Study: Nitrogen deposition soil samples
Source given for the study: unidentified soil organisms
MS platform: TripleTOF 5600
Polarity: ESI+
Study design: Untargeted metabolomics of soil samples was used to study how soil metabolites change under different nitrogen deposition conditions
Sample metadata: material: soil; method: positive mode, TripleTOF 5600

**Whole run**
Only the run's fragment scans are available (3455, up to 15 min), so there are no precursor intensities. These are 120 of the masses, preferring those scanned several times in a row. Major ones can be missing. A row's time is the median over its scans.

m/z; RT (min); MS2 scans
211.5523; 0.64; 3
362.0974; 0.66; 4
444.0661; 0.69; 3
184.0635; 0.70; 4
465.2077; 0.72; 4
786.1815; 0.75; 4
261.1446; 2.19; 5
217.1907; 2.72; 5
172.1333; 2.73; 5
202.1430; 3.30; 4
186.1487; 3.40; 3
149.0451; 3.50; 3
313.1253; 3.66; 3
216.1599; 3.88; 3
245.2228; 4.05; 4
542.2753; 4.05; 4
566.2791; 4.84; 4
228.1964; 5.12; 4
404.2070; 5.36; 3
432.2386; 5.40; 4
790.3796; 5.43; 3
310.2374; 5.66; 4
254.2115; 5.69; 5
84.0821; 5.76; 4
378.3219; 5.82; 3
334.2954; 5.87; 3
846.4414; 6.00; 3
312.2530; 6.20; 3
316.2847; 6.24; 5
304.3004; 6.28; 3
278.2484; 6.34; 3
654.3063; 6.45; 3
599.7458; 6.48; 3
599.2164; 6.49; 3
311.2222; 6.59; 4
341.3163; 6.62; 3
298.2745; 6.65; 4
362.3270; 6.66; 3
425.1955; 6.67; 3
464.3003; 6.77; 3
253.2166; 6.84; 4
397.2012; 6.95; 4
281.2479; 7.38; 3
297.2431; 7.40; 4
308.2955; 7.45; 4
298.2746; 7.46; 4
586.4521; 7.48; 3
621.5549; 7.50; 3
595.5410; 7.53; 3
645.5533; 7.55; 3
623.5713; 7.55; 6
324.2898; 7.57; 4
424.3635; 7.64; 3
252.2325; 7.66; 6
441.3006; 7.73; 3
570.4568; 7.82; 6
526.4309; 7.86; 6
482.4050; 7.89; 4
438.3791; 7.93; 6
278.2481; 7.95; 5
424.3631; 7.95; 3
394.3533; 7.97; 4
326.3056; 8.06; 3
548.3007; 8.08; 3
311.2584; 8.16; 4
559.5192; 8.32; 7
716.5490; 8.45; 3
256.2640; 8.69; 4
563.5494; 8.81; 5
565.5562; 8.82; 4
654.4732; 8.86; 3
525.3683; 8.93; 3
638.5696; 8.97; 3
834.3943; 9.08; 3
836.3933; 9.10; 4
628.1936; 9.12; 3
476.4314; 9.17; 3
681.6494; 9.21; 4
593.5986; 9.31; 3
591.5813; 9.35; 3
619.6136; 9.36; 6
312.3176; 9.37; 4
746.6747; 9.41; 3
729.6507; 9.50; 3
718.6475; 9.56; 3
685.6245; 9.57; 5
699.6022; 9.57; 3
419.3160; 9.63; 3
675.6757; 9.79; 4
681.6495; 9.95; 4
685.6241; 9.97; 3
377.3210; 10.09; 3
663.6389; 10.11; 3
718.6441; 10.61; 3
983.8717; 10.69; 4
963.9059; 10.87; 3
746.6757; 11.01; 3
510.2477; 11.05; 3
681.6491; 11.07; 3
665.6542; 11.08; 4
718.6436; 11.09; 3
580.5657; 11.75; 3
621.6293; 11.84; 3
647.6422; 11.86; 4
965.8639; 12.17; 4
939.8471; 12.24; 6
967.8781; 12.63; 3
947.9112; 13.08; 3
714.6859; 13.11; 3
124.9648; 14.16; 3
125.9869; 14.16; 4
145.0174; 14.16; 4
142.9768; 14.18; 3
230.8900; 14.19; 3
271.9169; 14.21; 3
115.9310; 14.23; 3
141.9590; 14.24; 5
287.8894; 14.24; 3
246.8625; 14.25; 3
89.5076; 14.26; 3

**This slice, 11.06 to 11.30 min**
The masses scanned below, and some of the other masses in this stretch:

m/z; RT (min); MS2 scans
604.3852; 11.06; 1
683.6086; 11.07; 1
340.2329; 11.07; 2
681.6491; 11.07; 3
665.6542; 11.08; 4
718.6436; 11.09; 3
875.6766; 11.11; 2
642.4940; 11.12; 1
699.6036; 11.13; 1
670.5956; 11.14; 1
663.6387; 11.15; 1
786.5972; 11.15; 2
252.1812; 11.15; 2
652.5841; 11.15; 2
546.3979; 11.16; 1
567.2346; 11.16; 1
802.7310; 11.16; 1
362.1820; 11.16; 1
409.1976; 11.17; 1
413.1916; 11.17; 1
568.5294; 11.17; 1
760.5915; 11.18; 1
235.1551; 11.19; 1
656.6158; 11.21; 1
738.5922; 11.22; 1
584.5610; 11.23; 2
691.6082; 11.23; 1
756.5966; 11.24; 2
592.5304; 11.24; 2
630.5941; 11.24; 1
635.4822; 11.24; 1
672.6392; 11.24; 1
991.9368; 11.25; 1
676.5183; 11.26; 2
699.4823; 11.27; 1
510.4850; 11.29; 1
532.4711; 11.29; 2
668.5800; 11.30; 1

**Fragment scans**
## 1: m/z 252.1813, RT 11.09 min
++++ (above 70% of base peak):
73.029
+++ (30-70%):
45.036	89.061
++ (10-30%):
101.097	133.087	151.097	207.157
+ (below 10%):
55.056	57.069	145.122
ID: [M+NH4]+ of C11H22O5; best candidate, uncertain: 2-[2-(2-butoxyethoxy)ethoxy]ethyl formate, CCCCOCCOCCOCCOC=O. Estimated probability 0.52. Likely class: Carboxylic acids and derivatives.
Annotated peaks: 57.069: C4H9+ (C7H17NO5 lost); 73.029: C3H5O2+; 101.097: C6H13O+ (C5H13NO4 lost); 133.087: C6H13O3+ (C5H13NO2 lost); 145.122: C8H17O2+ (C3H9NO3 lost); 151.097: C6H15O4+ (C5H11NO lost)
Possible structures for C11H22O5 [M+NH4]+ (probability): 52% 2-[2-(2-butoxyethoxy)ethoxy]ethyl formate, CCCCOCCOCCOCCOC=O; 48% other

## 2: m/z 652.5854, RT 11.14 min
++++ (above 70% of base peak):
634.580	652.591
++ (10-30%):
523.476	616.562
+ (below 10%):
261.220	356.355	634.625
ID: Likely the lipid Cer 40:2;O4 (C40H77NO5, [M+H]+). This scan alone may not settle the call. Estimated probability 0.72.
Annotated peaks: 261.220: C18H29O+; 356.355: C22H46NO2+; 523.476: C33H63O4+ (C7H15NO lost); 616.562: C40H74NO3+ (2 H2O lost); 634.580: C40H76NO4+ (H2O lost); 652.591: precursor

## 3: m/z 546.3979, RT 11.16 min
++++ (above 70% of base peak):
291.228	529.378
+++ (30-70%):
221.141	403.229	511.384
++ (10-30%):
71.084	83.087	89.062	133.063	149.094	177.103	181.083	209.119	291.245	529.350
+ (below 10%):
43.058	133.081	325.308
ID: Fragments with one fitting formula: 83.087 C6H11+, 71.084 C5H11+. No formula scored well. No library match.

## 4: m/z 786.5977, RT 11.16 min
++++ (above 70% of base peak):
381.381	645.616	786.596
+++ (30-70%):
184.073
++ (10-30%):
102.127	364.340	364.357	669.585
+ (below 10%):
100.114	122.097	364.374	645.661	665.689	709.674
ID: phosphatidylcholine; PC 36:2; C44H84NO8P; [M+H]+.
Annotated peaks: 102.127: C6H16N+; 122.097: C8H12N+; 184.073: C5H15NO4P+; 364.357: C24H46NO+; 786.596: precursor

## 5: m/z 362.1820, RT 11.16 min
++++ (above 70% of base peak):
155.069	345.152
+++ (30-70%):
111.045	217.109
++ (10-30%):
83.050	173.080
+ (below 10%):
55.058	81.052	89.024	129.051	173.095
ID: Likely formula C16H24O8 ([M+NH4]+, ion C16H28NO8+). Estimated probability 0.98. Likely class: Carboxylic acids and derivatives.
Annotated peaks: 83.050: C5H7O+; 89.024: C3H5O3+; 111.045: C6H7O2+; 155.069: C8H11O3+; 173.080: C8H13O4+ (C8H15NO4 lost); 217.109: C10H17O5+ (C6H11NO3 lost)
Possible structures for C16H24O8 [M+NH4]+ (probability): 33% 1,4,11,14-tetraoxacycloicosane-5,10,15,20-tetrone, O=C1CCCCC(=O)OCCOC(=O)CCCCC(=O)OCCO1; 3% 1,6,11,16-tetraoxacycloicosane-2,5,12,15-tetrone, O=C1CCC(=O)OCCCCOC(=O)CCC(=O)OCCCCO1; 64% other

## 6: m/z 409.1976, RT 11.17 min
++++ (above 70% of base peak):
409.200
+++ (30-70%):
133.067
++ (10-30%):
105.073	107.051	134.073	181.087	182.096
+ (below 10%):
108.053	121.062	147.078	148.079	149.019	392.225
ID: The ion is C23H30NaO5+. Another ion of the same compound would help confirm this.

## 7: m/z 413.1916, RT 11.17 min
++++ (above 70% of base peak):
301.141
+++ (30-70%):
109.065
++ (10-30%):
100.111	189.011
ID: Likely formula C22H30O6 ([M+Na]+, ion C22H30NaO6+). Another ion of the same compound would help confirm this. Estimated probability 0.78.
Annotated peaks: 109.065: C7H9O+

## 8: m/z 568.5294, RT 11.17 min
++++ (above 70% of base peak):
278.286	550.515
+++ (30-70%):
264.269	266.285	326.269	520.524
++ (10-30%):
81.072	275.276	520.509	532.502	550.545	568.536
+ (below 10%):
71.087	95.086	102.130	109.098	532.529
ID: The ion is C35H70NO4+. Estimated probability 1.00.
Annotated peaks: 71.087: C5H11+; 95.086: C7H11+; 264.269: C18H34N+; 266.285: C18H36N+; 275.276: C20H35+; 278.286: C19H36N+; 326.269: C19H36NO3+; 520.509: C34H66NO2+ (CH4O2 lost); 568.536: precursor

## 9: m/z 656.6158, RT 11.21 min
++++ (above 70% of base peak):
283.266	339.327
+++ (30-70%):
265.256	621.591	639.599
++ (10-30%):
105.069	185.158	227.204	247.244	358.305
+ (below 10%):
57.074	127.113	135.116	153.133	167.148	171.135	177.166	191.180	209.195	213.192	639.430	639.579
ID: Likely formula C40H78O5 ([M+NH4]+, ion C40H82NO5+). This scan alone may not settle the call. Estimated probability 0.80.
Annotated peaks: 105.069: C8H9+; 127.113: C8H15O+; 135.116: C10H15+; 191.180: C14H23+; 247.244: C18H31+; 283.266: C18H35O2+; 339.327: C22H43O2+; 639.599: C40H79O5+ (NH3 lost)

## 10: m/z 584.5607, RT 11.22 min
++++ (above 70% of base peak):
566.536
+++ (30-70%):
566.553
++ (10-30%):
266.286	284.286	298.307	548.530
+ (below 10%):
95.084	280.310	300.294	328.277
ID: The ion is C36H74NO4+. Another ion of the same compound would help confirm this. Some main peaks are unassigned, so the spectrum may be mixed.

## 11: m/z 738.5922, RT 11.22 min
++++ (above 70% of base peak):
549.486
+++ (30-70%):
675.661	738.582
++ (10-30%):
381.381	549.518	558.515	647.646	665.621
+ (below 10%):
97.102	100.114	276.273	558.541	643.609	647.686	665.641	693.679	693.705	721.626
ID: Tentative composition C43H80NO8+. Another ion of the same compound would help confirm this. Estimated probability 0.59.
Annotated peaks: 97.102: C7H13+; 549.486: C35H65O4+ (C8H15NO4 lost); 558.515: C33H68NO5+ (C10H12O3 lost); 738.582: precursor

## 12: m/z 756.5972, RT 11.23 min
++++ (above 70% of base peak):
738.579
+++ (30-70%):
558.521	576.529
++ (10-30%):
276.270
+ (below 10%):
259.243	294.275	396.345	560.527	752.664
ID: The ion is C43H82NO9+. Estimated probability 1.00. Likely class: Sphingolipids.
Annotated peaks: 259.243: C19H31+; 276.270: C19H34N+; 396.345: C24H46NO3+

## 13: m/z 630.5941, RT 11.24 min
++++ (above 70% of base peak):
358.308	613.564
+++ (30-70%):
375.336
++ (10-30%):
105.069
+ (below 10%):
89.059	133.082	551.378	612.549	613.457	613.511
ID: Likely formula C40H72N2O2 ([M+NH4]+, ion C40H76N3O2+). This scan alone may not settle the call. Estimated probability 0.77.
Annotated peaks: 105.069: C8H9+; 375.336: C24H43N2O+; 613.564: C40H73N2O2+ (NH3 lost)
Possible structures for C40H72N2O2 [M+NH4]+ (probability): 22% CCCCCCCCCCCCCCCC(=O)NCc1cccc(CNC(=O)CCCCCCCCCCCCCCC)c1; 19% CCCCCCCCCCCCCCCC(=O)NCc1ccc(CNC(=O)CCCCCCCCCCCCCCC)cc1; 59% other

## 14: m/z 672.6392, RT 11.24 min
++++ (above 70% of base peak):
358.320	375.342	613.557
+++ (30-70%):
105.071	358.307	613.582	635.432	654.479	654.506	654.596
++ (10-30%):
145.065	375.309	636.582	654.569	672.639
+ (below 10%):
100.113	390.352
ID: Fragments with one fitting formula: 105.071 C8H9+, 100.113 C6H14N+. No formula scored well. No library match.

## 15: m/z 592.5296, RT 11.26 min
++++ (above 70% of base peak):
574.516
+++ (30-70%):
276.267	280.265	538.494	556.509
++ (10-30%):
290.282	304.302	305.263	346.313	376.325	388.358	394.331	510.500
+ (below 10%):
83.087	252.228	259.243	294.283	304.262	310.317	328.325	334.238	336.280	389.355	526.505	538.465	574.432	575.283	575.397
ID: Likely the lipid Cer 37:3;O3 (C37H69NO4, [M+H]+). Estimated probability 0.73.
Annotated peaks: 83.087: C6H11+; 259.243: C19H31+; 276.267: C19H34N+; 280.265: C18H34NO+; 290.282: C20H36N+; 304.302: C21H38N+; 346.313: C23H40NO+; 388.358: C26H46NO+; 394.331: C24H44NO3+ (C13H26O lost); 556.509: C37H66NO2+ (2 H2O lost); 574.516: C37H68NO3+ (H2O lost)

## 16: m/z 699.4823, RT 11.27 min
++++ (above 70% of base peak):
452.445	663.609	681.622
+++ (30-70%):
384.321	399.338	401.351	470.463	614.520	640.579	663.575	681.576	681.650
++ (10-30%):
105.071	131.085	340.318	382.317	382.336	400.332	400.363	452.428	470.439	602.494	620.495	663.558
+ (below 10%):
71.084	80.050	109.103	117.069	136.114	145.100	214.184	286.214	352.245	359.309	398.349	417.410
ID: Fragments with one fitting formula: 136.114 C9H14N+, 105.071 C8H9+, 80.050 C5H6N+, 71.084 C5H11+. No formula scored well. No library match.

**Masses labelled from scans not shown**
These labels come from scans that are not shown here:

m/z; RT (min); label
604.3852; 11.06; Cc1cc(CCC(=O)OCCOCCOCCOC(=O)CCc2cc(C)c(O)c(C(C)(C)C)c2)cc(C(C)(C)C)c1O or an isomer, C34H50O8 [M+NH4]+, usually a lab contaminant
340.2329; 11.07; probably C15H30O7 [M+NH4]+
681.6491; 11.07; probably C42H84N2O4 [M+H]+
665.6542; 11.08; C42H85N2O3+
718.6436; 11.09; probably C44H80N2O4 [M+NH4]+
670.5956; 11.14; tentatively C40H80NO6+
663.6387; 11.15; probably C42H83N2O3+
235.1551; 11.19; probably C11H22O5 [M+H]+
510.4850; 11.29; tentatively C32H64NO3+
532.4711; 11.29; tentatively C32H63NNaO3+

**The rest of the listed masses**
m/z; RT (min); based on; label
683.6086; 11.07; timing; probably [M+H-H2O]+ of the molecule that gives 718.6436 (C44H80N2O4)
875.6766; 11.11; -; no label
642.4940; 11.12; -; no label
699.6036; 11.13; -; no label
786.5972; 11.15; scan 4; PC 36:2, C44H84NO8P [M+H]+
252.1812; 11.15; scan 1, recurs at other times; tentatively 2-[2-(2-butoxyethoxy)ethoxy]ethyl formate, C11H22O5 [M+NH4]+, usually a lab contaminant (perhaps background, or a peak's tail)
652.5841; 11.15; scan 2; likely Cer 40:2;O4, C40H77NO5 [M+H]+
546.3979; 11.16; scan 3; no label
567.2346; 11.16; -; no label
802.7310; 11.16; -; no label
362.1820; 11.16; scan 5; probably C16H24O8 [M+NH4]+
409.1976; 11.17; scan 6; probably C23H30NaO5+
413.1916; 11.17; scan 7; probably C22H30O6 [M+Na]+
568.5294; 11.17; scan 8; C35H70NO4+
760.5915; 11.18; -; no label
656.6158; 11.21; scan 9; probably C40H78O5 [M+NH4]+
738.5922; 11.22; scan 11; tentatively C43H80NO8+
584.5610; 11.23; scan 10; probably C36H74NO4+ (the spectrum may be mixed)
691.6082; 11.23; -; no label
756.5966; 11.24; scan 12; C43H82NO9+
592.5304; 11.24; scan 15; likely Cer 37:3;O3, C37H69NO4 [M+H]+
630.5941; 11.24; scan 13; probably C40H72N2O2 [M+NH4]+
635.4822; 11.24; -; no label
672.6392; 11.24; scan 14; no label
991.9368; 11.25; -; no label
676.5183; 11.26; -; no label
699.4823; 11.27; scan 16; no label
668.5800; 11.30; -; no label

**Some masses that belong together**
- At 11.09 min, 2 masses probably come from one molecule, C44H80N2O4: 718.6436 [M+NH4]+ and 683.6086 [M+H-H2O]+.